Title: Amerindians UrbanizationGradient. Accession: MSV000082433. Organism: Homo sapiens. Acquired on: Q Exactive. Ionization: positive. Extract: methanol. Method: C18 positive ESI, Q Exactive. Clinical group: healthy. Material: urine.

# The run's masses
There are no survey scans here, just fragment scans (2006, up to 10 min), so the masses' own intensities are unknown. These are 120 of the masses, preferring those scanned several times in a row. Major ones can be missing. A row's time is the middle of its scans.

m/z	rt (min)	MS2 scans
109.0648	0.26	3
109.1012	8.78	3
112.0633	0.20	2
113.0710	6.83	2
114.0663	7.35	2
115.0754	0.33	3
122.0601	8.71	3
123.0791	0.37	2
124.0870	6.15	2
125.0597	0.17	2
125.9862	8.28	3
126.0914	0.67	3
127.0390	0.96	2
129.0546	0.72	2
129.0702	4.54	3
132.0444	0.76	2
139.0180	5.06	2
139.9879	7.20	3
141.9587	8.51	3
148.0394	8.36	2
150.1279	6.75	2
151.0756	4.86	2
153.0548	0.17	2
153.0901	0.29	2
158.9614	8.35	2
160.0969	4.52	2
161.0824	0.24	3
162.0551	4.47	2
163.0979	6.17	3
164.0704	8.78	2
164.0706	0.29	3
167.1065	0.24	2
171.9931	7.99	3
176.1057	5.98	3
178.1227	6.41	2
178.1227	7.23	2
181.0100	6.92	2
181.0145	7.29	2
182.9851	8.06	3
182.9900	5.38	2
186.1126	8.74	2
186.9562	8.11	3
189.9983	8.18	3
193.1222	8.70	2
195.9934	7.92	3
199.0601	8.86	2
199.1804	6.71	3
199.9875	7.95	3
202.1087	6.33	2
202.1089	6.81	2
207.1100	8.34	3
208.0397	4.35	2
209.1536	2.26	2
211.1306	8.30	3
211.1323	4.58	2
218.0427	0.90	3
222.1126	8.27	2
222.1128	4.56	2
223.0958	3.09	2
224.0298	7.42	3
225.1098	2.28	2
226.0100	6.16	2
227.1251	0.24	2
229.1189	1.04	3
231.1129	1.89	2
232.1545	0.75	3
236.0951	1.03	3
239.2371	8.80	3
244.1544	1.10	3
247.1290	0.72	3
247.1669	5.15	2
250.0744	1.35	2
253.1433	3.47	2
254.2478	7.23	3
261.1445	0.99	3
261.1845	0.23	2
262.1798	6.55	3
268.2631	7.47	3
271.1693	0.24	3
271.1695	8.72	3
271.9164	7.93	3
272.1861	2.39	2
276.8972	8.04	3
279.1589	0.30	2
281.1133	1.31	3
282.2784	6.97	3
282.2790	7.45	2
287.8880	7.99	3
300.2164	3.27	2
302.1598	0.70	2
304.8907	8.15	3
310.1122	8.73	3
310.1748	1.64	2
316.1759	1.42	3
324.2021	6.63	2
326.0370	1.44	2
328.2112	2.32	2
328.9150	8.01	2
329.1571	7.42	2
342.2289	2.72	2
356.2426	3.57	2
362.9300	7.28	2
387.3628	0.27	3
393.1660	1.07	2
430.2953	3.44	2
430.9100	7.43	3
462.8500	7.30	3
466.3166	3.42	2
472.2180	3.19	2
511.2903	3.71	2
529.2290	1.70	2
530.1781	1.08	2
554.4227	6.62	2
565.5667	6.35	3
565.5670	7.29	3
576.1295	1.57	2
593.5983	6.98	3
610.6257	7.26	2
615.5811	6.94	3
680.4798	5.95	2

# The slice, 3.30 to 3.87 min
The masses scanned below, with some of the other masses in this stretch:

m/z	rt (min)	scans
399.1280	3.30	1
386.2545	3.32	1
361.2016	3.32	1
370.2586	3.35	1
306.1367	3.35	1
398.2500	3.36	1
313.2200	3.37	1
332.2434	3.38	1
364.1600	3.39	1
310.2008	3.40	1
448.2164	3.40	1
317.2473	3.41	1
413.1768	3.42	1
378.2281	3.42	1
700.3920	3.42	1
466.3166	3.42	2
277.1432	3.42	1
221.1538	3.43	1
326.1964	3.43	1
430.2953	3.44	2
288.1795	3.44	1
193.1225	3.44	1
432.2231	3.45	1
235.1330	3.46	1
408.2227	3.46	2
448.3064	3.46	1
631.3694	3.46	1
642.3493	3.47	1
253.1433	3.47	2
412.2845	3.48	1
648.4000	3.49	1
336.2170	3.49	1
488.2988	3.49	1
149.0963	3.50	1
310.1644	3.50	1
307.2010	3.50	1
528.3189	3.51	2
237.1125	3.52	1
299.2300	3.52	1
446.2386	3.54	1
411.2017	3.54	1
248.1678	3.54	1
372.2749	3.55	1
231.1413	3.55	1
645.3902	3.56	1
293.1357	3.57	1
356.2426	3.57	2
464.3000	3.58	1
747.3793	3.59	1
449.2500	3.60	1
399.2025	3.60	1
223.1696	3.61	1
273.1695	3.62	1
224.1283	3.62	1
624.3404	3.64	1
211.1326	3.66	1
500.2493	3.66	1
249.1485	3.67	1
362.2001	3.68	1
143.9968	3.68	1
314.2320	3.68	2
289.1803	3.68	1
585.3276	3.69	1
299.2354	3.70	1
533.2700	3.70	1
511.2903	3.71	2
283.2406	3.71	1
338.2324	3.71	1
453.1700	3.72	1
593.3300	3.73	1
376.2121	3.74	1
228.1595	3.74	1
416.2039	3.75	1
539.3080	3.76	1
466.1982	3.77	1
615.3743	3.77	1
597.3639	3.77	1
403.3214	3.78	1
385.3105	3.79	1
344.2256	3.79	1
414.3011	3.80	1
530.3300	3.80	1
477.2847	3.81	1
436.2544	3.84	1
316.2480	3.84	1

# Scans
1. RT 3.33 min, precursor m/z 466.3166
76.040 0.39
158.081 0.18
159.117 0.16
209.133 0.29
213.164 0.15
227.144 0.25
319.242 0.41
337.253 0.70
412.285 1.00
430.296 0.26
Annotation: [M+H]+, C26H43NO6, C1C(O)C2C(CC(O)C3(C)C(C(C)CCC(=O)NCC(=O)O)CCC23)C2(C)CCC(O)CC12, glycocholic acid [level 2]. Class: Steroids and steroid derivatives.
Peak formulas, by exact mass:
- 76.040 C2H6NO2+
- 158.081 C7H12NO3+
- 159.117 C12H15+
- 209.133 C16H17+
- 213.164 C16H21+
- 227.144 C16H19O+
- 319.242 C24H31+
- 337.253 C24H33O+
- 412.285 C26H38NO3+ (3 H2O lost)
- 430.296 C26H40NO4+ (2 H2O lost)

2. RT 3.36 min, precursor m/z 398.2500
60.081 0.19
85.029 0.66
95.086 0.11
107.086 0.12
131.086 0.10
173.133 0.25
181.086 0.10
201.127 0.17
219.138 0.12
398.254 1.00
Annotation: Fragments with one fitting formula: 173.133 C13H17+, 131.086 C10H11+, 107.086 C8H11+, 95.086 C7H11+, 85.029 C4H5O2+, 60.081 C3H10N+.

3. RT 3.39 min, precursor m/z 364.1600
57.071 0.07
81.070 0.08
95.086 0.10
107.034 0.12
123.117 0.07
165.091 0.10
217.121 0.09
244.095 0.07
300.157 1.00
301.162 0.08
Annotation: Candidate ion formulas, none certain: C15H26NO9+, score 0.77. Under C15H26NO9+: fragments: 165.091 C10H13O2+, 123.117 C9H15+, 107.034 C3H7O4+, 95.086 C7H11+, 81.070 C6H9+, 57.071 C4H9+.

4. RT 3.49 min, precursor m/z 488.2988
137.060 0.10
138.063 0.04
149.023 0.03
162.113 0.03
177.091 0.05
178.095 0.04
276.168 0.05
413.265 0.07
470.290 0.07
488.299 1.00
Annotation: Elutes with scan 1, and the two masses fit one molecule, C26H43NO6, as [M+H]+ there and [M+Na]+ here. The ion is then C26H43NNaO6+.
Peak formulas, by exact mass:
- 137.060 C8H9O2+
- 149.023 C8H5O3+
- 162.113 C7H16NO3+
- 177.091 C11H13O2+
- 413.265 C24H38NaO4+ (C2H5NO2 lost)
- 470.290 C26H41NNaO5+ (H2O lost)
- 488.299 precursor

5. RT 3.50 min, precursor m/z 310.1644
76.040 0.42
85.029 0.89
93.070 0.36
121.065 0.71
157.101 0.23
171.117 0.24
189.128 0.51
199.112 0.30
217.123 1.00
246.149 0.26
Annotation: Ion formula C16H24NO5+; adduct and structure open. (p = 0.93). Likely class: Carboxylic acids and derivatives.
Peak formulas, by exact mass:
- 76.040 C2H6NO2+
- 85.029 C4H5O2+
- 93.070 C7H9+
- 121.065 C8H9O+
- 157.101 C12H13+
- 171.117 C13H15+
- 189.128 C13H17O+
- 199.112 C14H15O+
- 217.123 C14H17O2+ (C2H7NO3 lost)
- 246.149 C15H20NO2+ (CH2O2 + H2O lost)

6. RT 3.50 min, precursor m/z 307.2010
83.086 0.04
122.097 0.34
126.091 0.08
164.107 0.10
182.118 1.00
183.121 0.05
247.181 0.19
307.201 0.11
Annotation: Best ion formula, uncertain: C17H27N2O3+. (p = 0.51).
Peak formulas, by exact mass:
- 83.086 C6H11+
- 122.097 C8H12N+
- 126.091 C7H12NO+
- 164.107 C10H14NO+
- 182.118 C10H16NO2+
- 247.181 C15H23N2O+ (C2H4O2 lost)
- 307.201 precursor

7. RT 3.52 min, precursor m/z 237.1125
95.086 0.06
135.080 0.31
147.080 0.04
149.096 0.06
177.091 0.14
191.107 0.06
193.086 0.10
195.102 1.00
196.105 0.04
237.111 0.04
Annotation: Ion formula C13H17O4+; adduct and structure open. (p = 0.99).
Peak formulas, by exact mass:
- 95.086 C7H11+
- 135.080 C9H11O+
- 147.080 C10H11O+ (C3H6O3 lost)
- 149.096 C10H13O+ (C3H4O3 lost)
- 177.091 C11H13O2+ (C2H4O2 lost)
- 191.107 C12H15O2+ (CH2O2 lost)
- 193.086 C11H13O3+ (C2H4O lost)
- 195.102 C11H15O3+ (C2H2O lost)
- 237.111 precursor

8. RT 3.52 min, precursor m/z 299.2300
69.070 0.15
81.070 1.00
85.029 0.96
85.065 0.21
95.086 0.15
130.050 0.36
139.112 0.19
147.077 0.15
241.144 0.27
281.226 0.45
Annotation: Fragments with one fitting formula: 95.086 C7H11+, 85.065 C5H9O+, 85.029 C4H5O2+, 81.070 C6H9+, 69.070 C5H9+.

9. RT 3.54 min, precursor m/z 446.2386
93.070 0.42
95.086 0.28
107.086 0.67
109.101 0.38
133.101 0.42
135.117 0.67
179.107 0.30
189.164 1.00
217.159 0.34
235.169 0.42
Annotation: Likely formula C21H32O9 ([M+NH4]+, ion C21H36NO9+). (p = 0.97). Likely class: Prenol lipids.
Peak formulas, by exact mass:
- 93.070 C7H9+
- 95.086 C7H11+
- 107.086 C8H11+
- 109.101 C8H13+
- 133.101 C10H13+
- 135.117 C10H15+
- 179.107 C11H15O2+
- 189.164 C14H21+
- 217.159 C15H21O+
- 235.169 C15H23O2+

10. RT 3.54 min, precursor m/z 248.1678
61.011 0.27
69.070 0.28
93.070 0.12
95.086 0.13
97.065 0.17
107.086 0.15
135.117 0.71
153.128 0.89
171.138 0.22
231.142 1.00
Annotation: Ion formula C12H26NO2S+; adduct and structure open. (p = 0.98).
Peak formulas, by exact mass:
- 61.011 C2H5S+
- 69.070 C5H9+
- 93.070 C7H9+
- 95.086 C7H11+
- 97.065 C6H9O+
- 107.086 C8H11+
- 135.117 C10H15+
- 153.128 C10H17O+
- 171.138 C10H19O2+ (C2H7NS lost)
- 231.142 C12H23O2S+ (NH3 lost)

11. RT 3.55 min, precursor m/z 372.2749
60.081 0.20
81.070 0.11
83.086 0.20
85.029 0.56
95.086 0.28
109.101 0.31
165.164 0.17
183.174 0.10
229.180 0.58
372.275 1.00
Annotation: Level 3: CAR 13:1;O | C20H37NO5 | [M+H]+.
Peak formulas, by exact mass:
- 60.081 C3H10N+
- 81.070 C6H9+
- 83.086 C6H11+
- 85.029 C4H5O2+
- 95.086 C7H11+
- 109.101 C8H13+
- 165.164 C12H21+
- 183.174 C12H23O+
- 229.180 C13H25O3+
- 372.275 precursor

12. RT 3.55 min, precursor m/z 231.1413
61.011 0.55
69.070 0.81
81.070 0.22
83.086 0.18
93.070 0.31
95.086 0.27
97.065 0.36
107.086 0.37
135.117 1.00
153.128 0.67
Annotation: Ion formula C12H23O2S+; adduct and structure open. (p = 0.99).
Peak formulas, by exact mass:
- 61.011 C2H5S+
- 69.070 C5H9+
- 81.070 C6H9+
- 83.086 C6H11+
- 93.070 C7H9+
- 95.086 C7H11+
- 97.065 C6H9O+
- 107.086 C8H11+
- 135.117 C10H15+
- 153.128 C10H17O+ (C2H6OS lost)

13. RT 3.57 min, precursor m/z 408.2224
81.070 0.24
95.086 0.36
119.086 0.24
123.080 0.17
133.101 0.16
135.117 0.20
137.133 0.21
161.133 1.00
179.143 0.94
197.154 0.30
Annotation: Likely formula C18H30O9 ([M+NH4]+, ion C18H34NO9+). (p = 0.95).
Peak formulas, by exact mass:
- 81.070 C6H9+
- 95.086 C7H11+
- 119.086 C9H11+
- 123.080 C8H11O+
- 133.101 C10H13+
- 135.117 C10H15+
- 137.133 C10H17+
- 161.133 C12H17+
- 179.143 C12H19O+
- 197.154 C12H21O2+

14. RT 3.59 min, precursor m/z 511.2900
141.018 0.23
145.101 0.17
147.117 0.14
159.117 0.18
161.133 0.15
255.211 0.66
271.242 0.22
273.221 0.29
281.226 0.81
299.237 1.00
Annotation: Likely formula C27H42O9 ([M+H]+, ion C27H43O9+). (p = 0.91). Likely class: Steroids and steroid derivatives.
Peak formulas, by exact mass:
- 141.018 C6H5O4+
- 145.101 C11H13+
- 147.117 C11H15+
- 159.117 C12H15+
- 161.133 C12H17+
- 255.211 C19H27+
- 271.242 C20H31+
- 273.221 C19H29O+
- 281.226 C21H29+
- 299.237 C21H31O+

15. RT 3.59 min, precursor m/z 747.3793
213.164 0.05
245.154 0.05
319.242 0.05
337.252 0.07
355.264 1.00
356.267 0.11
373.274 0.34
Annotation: Ion formula C36H59O16+; adduct and structure open. (p = 0.97). Likely class: Steroids and steroid derivatives.
Peak formulas, by exact mass:
- 213.164 C16H21+
- 245.154 C16H21O2+
- 319.242 C24H31+
- 337.252 C24H33O+
- 355.264 C24H35O2+
- 373.274 C24H37O3+

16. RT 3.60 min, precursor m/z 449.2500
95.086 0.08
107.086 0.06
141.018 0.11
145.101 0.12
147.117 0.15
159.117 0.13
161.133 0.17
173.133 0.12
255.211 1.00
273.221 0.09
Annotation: Ion formula C20H37N2O9+; adduct and structure open. This ion alone may not settle the call. (p = 0.91).
Peak formulas, by exact mass:
- 95.086 C7H11+
- 107.086 C8H11+
- 141.018 C6H5O4+
- 145.101 C11H13+
- 147.117 C11H15+
- 159.117 C12H15+
- 161.133 C12H17+
- 173.133 C13H17+
- 255.211 C19H27+
- 273.221 C19H29O+

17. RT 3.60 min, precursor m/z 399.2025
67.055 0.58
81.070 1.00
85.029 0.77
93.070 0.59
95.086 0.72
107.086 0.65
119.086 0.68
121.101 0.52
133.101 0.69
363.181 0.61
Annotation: Likely formula C20H30O8 ([M+H]+, ion C20H31O8+). (p = 0.92).
Peak formulas, by exact mass:
- 67.055 C5H7+
- 81.070 C6H9+
- 85.029 C4H5O2+
- 93.070 C7H9+
- 95.086 C7H11+
- 107.086 C8H11+
- 119.086 C9H11+
- 121.101 C9H13+
- 133.101 C10H13+
- 363.181 C20H27O6+ (2 H2O lost)
Candidates for C20H30O8 [M+H]+, with the chance of each:
- CC1CCC2(O)C3(C)CC(=O)OC2(C1O)C1(O)C2(C)OC2(C(C)C)C(O)C31O (8%)
- Cinncassiol E, CC(C)C12CC3(O)C4(C)C1C1(O)OC(O)(C5(O)C(C)CCC45O)C3(O)C1(C)O2 (5%)
- C=C1CCC2(O)C3(C)CC4(O)OC2(C1O)C1(O)C3(O)C(O)C(O)(C(C)C)C41C (4%)
- something else (83%)

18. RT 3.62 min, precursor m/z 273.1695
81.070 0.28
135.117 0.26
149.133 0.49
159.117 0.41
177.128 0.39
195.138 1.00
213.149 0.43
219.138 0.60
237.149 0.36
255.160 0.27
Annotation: Likely formula C14H24O5 ([M+H]+, ion C14H25O5+). (p = 0.88).
Peak formulas, by exact mass:
- 81.070 C6H9+
- 135.117 C10H15+
- 149.133 C11H17+
- 159.117 C12H15+
- 177.128 C12H17O+
- 195.138 C12H19O2+ (C2H6O3 lost)
- 213.149 C12H21O3+ (C2H4O2 lost)
- 219.138 C14H19O2+ (3 H2O lost)
- 237.149 C14H21O3+ (2 H2O lost)
- 255.160 C14H23O4+ (H2O lost)
Candidates for C14H24O5 [M+H]+, with the chance of each:
- 8-[5-(carboxymethyl)oxolan-2-yl]octanoic acid, O=C(O)CCCCCCCC1CCC(CC(=O)O)O1 (34%)
- something else (66%)

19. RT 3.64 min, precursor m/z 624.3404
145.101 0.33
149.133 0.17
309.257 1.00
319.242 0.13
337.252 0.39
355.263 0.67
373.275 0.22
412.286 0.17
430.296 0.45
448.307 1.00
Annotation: Likely formula C32H49NO11 ([M+H]+, ion C32H50NO11+). (p = 0.94). Likely class: Steroids and steroid derivatives.
Peak formulas, by exact mass:
- 145.101 C11H13+
- 149.133 C11H17+
- 309.257 C23H33+
- 319.242 C24H31+
- 337.252 C24H33O+
- 355.263 C24H35O2+
- 373.275 C24H37O3+
- 412.286 C26H38NO3+
- 430.296 C26H40NO4+
- 448.307 C26H42NO5+

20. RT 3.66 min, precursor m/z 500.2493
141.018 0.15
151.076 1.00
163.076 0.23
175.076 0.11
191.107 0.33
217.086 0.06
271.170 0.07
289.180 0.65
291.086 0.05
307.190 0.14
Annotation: Likely formula C24H34O10 ([M+NH4]+, ion C24H38NO10+). (p = 0.99).
Peak formulas, by exact mass:
- 141.018 C6H5O4+
- 151.076 C9H11O2+
- 163.076 C10H11O2+
- 175.076 C11H11O2+
- 191.107 C12H15O2+
- 217.086 C13H13O3+
- 271.170 C18H23O2+
- 289.180 C18H25O3+
- 307.190 C18H27O4+

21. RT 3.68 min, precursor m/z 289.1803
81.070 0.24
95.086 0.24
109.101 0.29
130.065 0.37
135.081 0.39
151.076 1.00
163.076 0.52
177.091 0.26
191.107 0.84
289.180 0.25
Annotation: Formula only (level 4): ion C18H25O3+; adduct uncertain.
Peak formulas, by exact mass:
- 81.070 C6H9+
- 95.086 C7H11+
- 109.101 C8H13+
- 135.081 C9H11O+
- 151.076 C9H11O2+
- 163.076 C10H11O2+
- 177.091 C11H13O2+
- 191.107 C12H15O2+ (C6H10O lost)
- 289.180 precursor

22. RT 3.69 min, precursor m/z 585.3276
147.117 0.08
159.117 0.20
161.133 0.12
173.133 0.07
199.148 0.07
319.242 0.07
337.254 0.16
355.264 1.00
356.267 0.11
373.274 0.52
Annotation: Likely formula C30H48O11 ([M+H]+, ion C30H49O11+). (p = 0.72). Likely class: Steroids and steroid derivatives.
Peak formulas, by exact mass:
- 147.117 C11H15+
- 159.117 C12H15+
- 161.133 C12H17+
- 173.133 C13H17+
- 199.148 C15H19+
- 319.242 C24H31+
- 355.264 C24H35O2+
- 373.274 C24H37O3+
Candidates for C30H48O11 [M+H]+, with the chance of each:
- hyocholate 6-O-(beta-glucuronate), CC(CCC(=O)O)C1CCC2C3C(O)C(OC4OC(C(=O)O)C(O)C(O)C4O)C4CC(O)CCC4(C)C3CCC12C (8%)
- CC(CCC(=O)O)C1CCC2C3C(OC4OC(C(=O)O)C(O)C(O)C4O)C(O)C4CC(O)CCC4(C)C3CCC12C (6%)
- something else (86%)

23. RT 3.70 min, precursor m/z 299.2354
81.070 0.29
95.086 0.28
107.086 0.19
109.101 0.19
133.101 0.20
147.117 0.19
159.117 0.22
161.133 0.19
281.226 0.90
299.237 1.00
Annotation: Ion formula C21H31O+; adduct and structure open. (p = 1.00). Likely class: Steroids and steroid derivatives.
Peak formulas, by exact mass:
- 81.070 C6H9+
- 95.086 C7H11+
- 107.086 C8H11+
- 109.101 C8H13+
- 133.101 C10H13+
- 147.117 C11H15+
- 159.117 C12H15+
- 161.133 C12H17+
- 281.226 C21H29+ (H2O lost)
- 299.237 precursor
Candidates, with the chance of each:
- 5beta-pregnan-3,20-dione, CC(=O)C1CCC2C3CCC4CC(=O)CCC4(C)C3CCC12C as [M+H-H2O]+ (46%)
- CC(=O)C1CCC2C3C=CC4=CCCCC4(C)C3CCC12C as [M+H]+ (11%)
- something else (43%)

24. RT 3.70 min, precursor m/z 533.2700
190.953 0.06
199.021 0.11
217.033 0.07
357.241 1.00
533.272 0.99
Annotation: Likely formula C27H42O9 ([M+Na]+, ion C27H42NaO9+). (p = 0.84). Likely class: Steroids and steroid derivatives.
Peak formulas, by exact mass:
- 199.021 C6H8NaO6+
- 217.033 C6H10NaO7+
- 357.241 C21H34NaO3+
- 533.272 precursor
Candidates for C27H42O9 [M+Na]+, with the chance of each:
- 17alpha-hydroxypregnanolone glucuronide, CC(=O)C1(O)CCC2C3CCC4CC(OC5OC(C(=O)O)C(O)C(O)C5O)CCC4(C)C3CCC21C (8%)
- CC12CCC(O)CC1CCC1C2CCC2(C)C(C(=O)COC3OC(C(=O)O)C(O)C(O)C3O)CCC12 (6%)
- something else (86%)

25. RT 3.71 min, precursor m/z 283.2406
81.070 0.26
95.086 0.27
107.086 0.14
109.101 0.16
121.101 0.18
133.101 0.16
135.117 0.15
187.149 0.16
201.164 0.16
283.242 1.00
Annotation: Ion formula C21H31+; adduct and structure open. (p = 0.99).
Peak formulas, by exact mass:
- 81.070 C6H9+
- 95.086 C7H11+
- 107.086 C8H11+
- 109.101 C8H13+
- 121.101 C9H13+
- 133.101 C10H13+
- 135.117 C10H15+
- 187.149 C14H19+ (C7H12 lost)
- 201.164 C15H21+ (C6H10 lost)
- 283.242 precursor
Candidates for C21H34O2 [M+H-2H2O]+, with the chance of each:
- C=CC1CCC2C3C(O)CC4CC(O)CCC4(C)C3CCC12C (13%)
- C=CC1CCC2C3CCC4CC(O)CCC4(C)C3CC(O)C12C (7%)
- something else (80%)

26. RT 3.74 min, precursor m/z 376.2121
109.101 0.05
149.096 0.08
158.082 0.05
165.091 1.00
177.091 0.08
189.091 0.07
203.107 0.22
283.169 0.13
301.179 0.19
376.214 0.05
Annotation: Ion formula C21H30NO5+; adduct and structure open. (p = 0.96).
Peak formulas, by exact mass:
- 109.101 C8H13+
- 149.096 C10H13O+
- 158.082 C7H12NO3+
- 165.091 C10H13O2+
- 177.091 C11H13O2+
- 189.091 C12H13O2+
- 203.107 C13H15O2+
- 283.169 C19H23O2+ (C2H7NO3 lost)
- 301.179 C19H25O3+ (C2H5NO2 lost)
- 376.214 precursor

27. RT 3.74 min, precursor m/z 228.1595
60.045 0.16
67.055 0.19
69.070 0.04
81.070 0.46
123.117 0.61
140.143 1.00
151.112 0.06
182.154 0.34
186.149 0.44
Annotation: Level 3: related to the [M+H]+ ion of 1-acetamido-4-methylcyclohexane-1-carboxylic acid, CC(=O)NC1(C(=O)O)CCC(C)CC1, with +C2H4 (+28.0313 Da). So [M+H]+ of C12H21NO3. The link is tentative.
Peak formulas, by exact mass:
- 60.045 C2H6NO+
- 67.055 C5H7+
- 69.070 C5H9+
- 81.070 C6H9+
- 123.117 C9H15+
- 140.143 C9H18N+ (C3H4O3 lost)
- 182.154 C11H20NO+ (CH2O2 lost)
- 186.149 C10H20NO2+ (C2H2O lost)

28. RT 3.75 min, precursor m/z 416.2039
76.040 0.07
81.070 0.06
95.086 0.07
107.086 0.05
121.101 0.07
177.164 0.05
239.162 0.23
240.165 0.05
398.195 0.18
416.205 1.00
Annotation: Best ion formula, uncertain: C21H31NNaO6+. A better scan would help confirm this. (p = 0.75).
Peak formulas, by exact mass:
- 76.040 C2H6NO2+
- 81.070 C6H9+
- 95.086 C7H11+
- 107.086 C8H11+
- 121.101 C9H13+
- 177.164 C13H21+
- 239.162 C12H24NaO3+
- 398.195 C21H29NNaO5+ (H2O lost)
- 416.205 precursor

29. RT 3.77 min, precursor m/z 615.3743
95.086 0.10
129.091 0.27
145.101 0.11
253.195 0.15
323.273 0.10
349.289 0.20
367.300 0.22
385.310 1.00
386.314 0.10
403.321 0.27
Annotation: Likely formula C32H54O11 ([M+H]+, ion C32H55O11+). (p = 0.93). Likely class: Steroids and steroid derivatives.
Peak formulas, by exact mass:
- 95.086 C7H11+
- 129.091 C7H13O2+
- 145.101 C11H13+
- 253.195 C19H25+
- 323.273 C24H35+
- 385.310 C26H41O2+
- 403.321 C26H43O3+

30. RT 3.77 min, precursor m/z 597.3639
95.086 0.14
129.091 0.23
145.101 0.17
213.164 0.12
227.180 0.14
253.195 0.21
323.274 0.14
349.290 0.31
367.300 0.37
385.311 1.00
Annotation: Elutes with scan 29, and together they fit one molecule, C32H54O11, as [M+H]+ there and [M+H-H2O]+ here. So this ion is probably C32H53O10+.
Peak formulas, by exact mass:
- 95.086 C7H11+
- 129.091 C7H13O2+
- 145.101 C11H13+
- 213.164 C16H21+
- 227.180 C17H23+
- 253.195 C19H25+
- 323.274 C24H35+
- 367.300 C26H39O+
- 385.311 C26H41O2+

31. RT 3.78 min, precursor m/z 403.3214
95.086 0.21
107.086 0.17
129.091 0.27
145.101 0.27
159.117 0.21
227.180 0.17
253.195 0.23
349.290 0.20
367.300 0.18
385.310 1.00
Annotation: Ion formula C26H43O3+; adduct and structure open. (p = 1.00). Likely class: Steroids and steroid derivatives.
Peak formulas, by exact mass:
- 95.086 C7H11+
- 107.086 C8H11+
- 129.091 C7H13O2+
- 145.101 C11H13+
- 159.117 C12H15+
- 227.180 C17H23+
- 349.290 C26H37+ (3 H2O lost)
- 367.300 C26H39O+ (2 H2O lost)
- 385.310 C26H41O2+ (H2O lost)

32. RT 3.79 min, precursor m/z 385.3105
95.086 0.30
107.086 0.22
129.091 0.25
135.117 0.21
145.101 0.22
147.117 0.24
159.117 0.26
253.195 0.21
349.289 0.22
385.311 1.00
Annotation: Level 3: related to the [M+H-H2O]+ ion of 24-oxocholesterol (LMST01010133), CC(C)C(=O)CCC(C)C1CCC2C3CC=C4CC(O)CCC4(C)C3CCC12C, with +O -CH2 (+1.9793 Da). That gives C26H41O2+. The link is tentative.
Peak formulas, by exact mass:
- 95.086 C7H11+
- 107.086 C8H11+
- 129.091 C7H13O2+
- 135.117 C10H15+
- 145.101 C11H13+
- 147.117 C11H15+
- 159.117 C12H15+
- 253.195 C19H25+
- 385.311 precursor

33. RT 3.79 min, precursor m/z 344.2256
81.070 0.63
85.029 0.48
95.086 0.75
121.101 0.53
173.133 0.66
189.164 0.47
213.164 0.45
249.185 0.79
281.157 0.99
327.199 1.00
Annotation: Level 4: C18H34NO3S+.
Peak formulas, by exact mass:
- 81.070 C6H9+
- 85.029 C4H5O2+
- 95.086 C7H11+
- 121.101 C9H13+
- 173.133 C13H17+
- 189.164 C14H21+
- 213.164 C16H21+
- 249.185 C16H25O2+
- 281.157 C16H25O2S+
- 327.199 C18H31O3S+ (NH3 lost)

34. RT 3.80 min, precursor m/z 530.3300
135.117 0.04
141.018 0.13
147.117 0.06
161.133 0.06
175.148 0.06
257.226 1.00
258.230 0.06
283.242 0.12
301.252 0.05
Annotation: Likely formula C27H44O9 ([M+NH4]+, ion C27H48NO9+). (p = 0.94). Likely class: Steroids and steroid derivatives.
Peak formulas, by exact mass:
- 135.117 C10H15+
- 141.018 C6H5O4+
- 147.117 C11H15+
- 161.133 C12H17+
- 175.148 C13H19+
- 257.226 C19H29+
- 283.242 C21H31+
- 301.252 C21H33O+
Candidates for C27H44O9 [M+NH4]+, with the chance of each:
- Pregnanetriol 3a-O-b-glucuronide, CC(O)C1(O)CCC2C3CCC4CC(OC5OC(C(=O)O)C(O)C(O)C5O)CCC4(C)C3CCC21C (36%)
- CC(O)C1CCC2C3CC(OC4OC(C(=O)O)C(O)C(O)C4O)C4CC(O)CCC4(C)C3CCC12C (7%)
- CC(O)C1CCC2C3CC(O)C4CC(OC5OC(C(=O)O)C(O)C(O)C5O)CCC4(C)C3CCC12C (6%)
- CC12CCC(O)CC1CCC1C2CCC2(C)C(C(CO)OC3OC(C(=O)O)C(O)C(O)C3O)CCC12 (4%)
- something else (47%)

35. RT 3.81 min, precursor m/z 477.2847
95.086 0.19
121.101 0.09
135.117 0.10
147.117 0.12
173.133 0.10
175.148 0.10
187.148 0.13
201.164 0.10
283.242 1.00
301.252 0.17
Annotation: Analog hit: a known compound | CC(C(=O)Oc1coc(CO)cc1=O)C1CCC2C3CCC4CC(O)CCC4(C)C3CC(O)C12C | [M+H]+ | delta -12.0000 | -C. That gives C27H40O7 ([M+H]+). Treat the relationship as a lead only.
Peak formulas, by exact mass:
- 95.086 C7H11+
- 121.101 C9H13+
- 135.117 C10H15+
- 147.117 C11H15+
- 173.133 C13H17+
- 175.148 C13H19+
- 187.148 C14H19+
- 201.164 C15H21+
- 283.242 C21H31+
- 301.252 C21H33O+

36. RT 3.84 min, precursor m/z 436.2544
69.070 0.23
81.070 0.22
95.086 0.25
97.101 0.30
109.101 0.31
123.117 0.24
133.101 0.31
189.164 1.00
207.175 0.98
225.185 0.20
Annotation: Likely formula C20H34O9 ([M+NH4]+, ion C20H38NO9+). (p = 0.95).
Peak formulas, by exact mass:
- 69.070 C5H9+
- 81.070 C6H9+
- 95.086 C7H11+
- 97.101 C7H13+
- 109.101 C8H13+
- 123.117 C9H15+
- 133.101 C10H13+
- 189.164 C14H21+
- 207.175 C14H23O+
- 225.185 C14H25O2+

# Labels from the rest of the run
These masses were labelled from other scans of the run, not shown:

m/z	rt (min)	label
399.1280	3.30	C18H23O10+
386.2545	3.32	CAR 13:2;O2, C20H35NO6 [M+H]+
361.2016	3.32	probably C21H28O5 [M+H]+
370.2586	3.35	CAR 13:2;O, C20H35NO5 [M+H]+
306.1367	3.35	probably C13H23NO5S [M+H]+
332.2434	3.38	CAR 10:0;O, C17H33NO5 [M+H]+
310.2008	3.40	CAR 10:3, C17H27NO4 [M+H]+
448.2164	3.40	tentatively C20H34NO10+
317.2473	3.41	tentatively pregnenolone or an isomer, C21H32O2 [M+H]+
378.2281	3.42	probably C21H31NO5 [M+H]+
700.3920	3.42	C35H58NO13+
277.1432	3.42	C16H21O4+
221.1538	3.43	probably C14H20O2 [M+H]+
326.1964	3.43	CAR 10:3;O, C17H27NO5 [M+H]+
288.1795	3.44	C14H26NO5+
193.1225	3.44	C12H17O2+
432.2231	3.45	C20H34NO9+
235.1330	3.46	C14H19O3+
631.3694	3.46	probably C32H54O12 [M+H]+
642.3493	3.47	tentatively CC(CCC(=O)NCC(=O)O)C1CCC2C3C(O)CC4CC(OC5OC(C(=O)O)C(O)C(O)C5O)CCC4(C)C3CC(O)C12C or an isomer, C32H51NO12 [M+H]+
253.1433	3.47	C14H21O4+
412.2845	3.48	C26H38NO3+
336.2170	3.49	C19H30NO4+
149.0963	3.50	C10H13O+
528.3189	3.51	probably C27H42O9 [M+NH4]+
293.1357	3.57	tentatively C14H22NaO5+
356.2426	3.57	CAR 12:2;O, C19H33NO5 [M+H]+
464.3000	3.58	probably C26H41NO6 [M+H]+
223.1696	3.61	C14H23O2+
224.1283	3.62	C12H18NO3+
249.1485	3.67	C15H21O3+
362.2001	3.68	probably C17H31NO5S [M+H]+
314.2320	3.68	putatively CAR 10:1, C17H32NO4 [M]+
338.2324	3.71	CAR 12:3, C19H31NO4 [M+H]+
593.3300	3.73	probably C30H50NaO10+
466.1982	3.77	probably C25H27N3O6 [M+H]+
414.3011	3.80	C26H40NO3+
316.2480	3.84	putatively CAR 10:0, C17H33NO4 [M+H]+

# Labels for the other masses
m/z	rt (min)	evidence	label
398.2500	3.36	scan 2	unassigned
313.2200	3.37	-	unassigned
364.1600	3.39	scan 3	unassigned
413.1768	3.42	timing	probably [M+Na]+ of the molecule that gives 408.2227 (C18H30O9)
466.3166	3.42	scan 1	putatively glycocholic acid, C26H43NO6 [M+H]+
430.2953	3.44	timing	probably [M+H-2H2O]+ of the molecule that gives 466.3166 (putatively glycocholic acid)
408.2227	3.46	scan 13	probably C18H30O9 [M+NH4]+
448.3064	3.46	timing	probably [M+H-H2O]+ of the molecule that gives 466.3166 (putatively glycocholic acid)
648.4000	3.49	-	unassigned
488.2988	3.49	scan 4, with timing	probably [M+Na]+ of the molecule that gives 466.3166 (putatively glycocholic acid)
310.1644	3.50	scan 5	C16H24NO5+
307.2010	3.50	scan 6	tentatively C17H27N2O3+
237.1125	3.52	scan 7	C13H17O4+
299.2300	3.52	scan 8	unassigned
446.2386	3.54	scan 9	probably C21H32O9 [M+NH4]+
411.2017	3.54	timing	probably [M+H-H2O]+ of the molecule that gives 446.2386 (C21H32O9)
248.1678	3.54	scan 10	C12H26NO2S+
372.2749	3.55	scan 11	CAR 13:1;O, C20H37NO5 [M+H]+
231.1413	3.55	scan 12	C12H23O2S+
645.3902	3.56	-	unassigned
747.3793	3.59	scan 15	C36H59O16+
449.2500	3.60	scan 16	probably C20H37N2O9+
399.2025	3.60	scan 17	probably C20H30O8 [M+H]+
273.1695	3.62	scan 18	probably C14H24O5 [M+H]+
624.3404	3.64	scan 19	probably C32H49NO11 [M+H]+
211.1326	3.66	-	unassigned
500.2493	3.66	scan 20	probably C24H34O10 [M+NH4]+
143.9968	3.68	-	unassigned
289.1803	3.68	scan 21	C18H25O3+
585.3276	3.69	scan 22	probably C30H48O11 [M+H]+
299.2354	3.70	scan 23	C21H31O+
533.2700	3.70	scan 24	probably C27H42O9 [M+Na]+
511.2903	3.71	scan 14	probably C27H42O9 [M+H]+
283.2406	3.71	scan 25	C21H31+
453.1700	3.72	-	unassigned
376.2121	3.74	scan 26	C21H30NO5+
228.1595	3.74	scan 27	probably C12H21NO3 [M+H]+
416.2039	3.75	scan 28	tentatively C21H31NNaO6+
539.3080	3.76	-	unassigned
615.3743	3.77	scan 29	probably C32H54O11 [M+H]+
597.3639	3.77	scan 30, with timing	probably [M+H-H2O]+ of the molecule that gives 615.3743 (C32H54O11)
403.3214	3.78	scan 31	C26H43O3+
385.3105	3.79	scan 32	C26H41O2+
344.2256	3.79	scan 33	C18H34NO3S+
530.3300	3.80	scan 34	probably C27H44O9 [M+NH4]+
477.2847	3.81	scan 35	probably C27H40O7 [M+H]+
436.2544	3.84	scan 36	probably C20H34O9 [M+NH4]+

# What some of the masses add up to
- At 3.42 min, 4 masses probably come from one molecule, putatively glycocholic acid (C26H43NO6): 466.3166 [M+H]+, 488.2988 [M+Na]+, 448.3064 [M+H-H2O]+ and 430.2953 [M+H-2H2O]+.
- At 3.46 min, 2 masses probably come from one molecule, C18H30O9: 408.2227 [M+NH4]+ and 413.1768 [M+Na]+.
- At 3.54 min, 2 masses probably come from one molecule, C21H32O9: 446.2386 [M+NH4]+ and 411.2017 [M+H-H2O]+.
- At 3.77 min, 2 masses probably come from one molecule, C32H54O11: 615.3743 [M+H]+ and 597.3639 [M+H-H2O]+.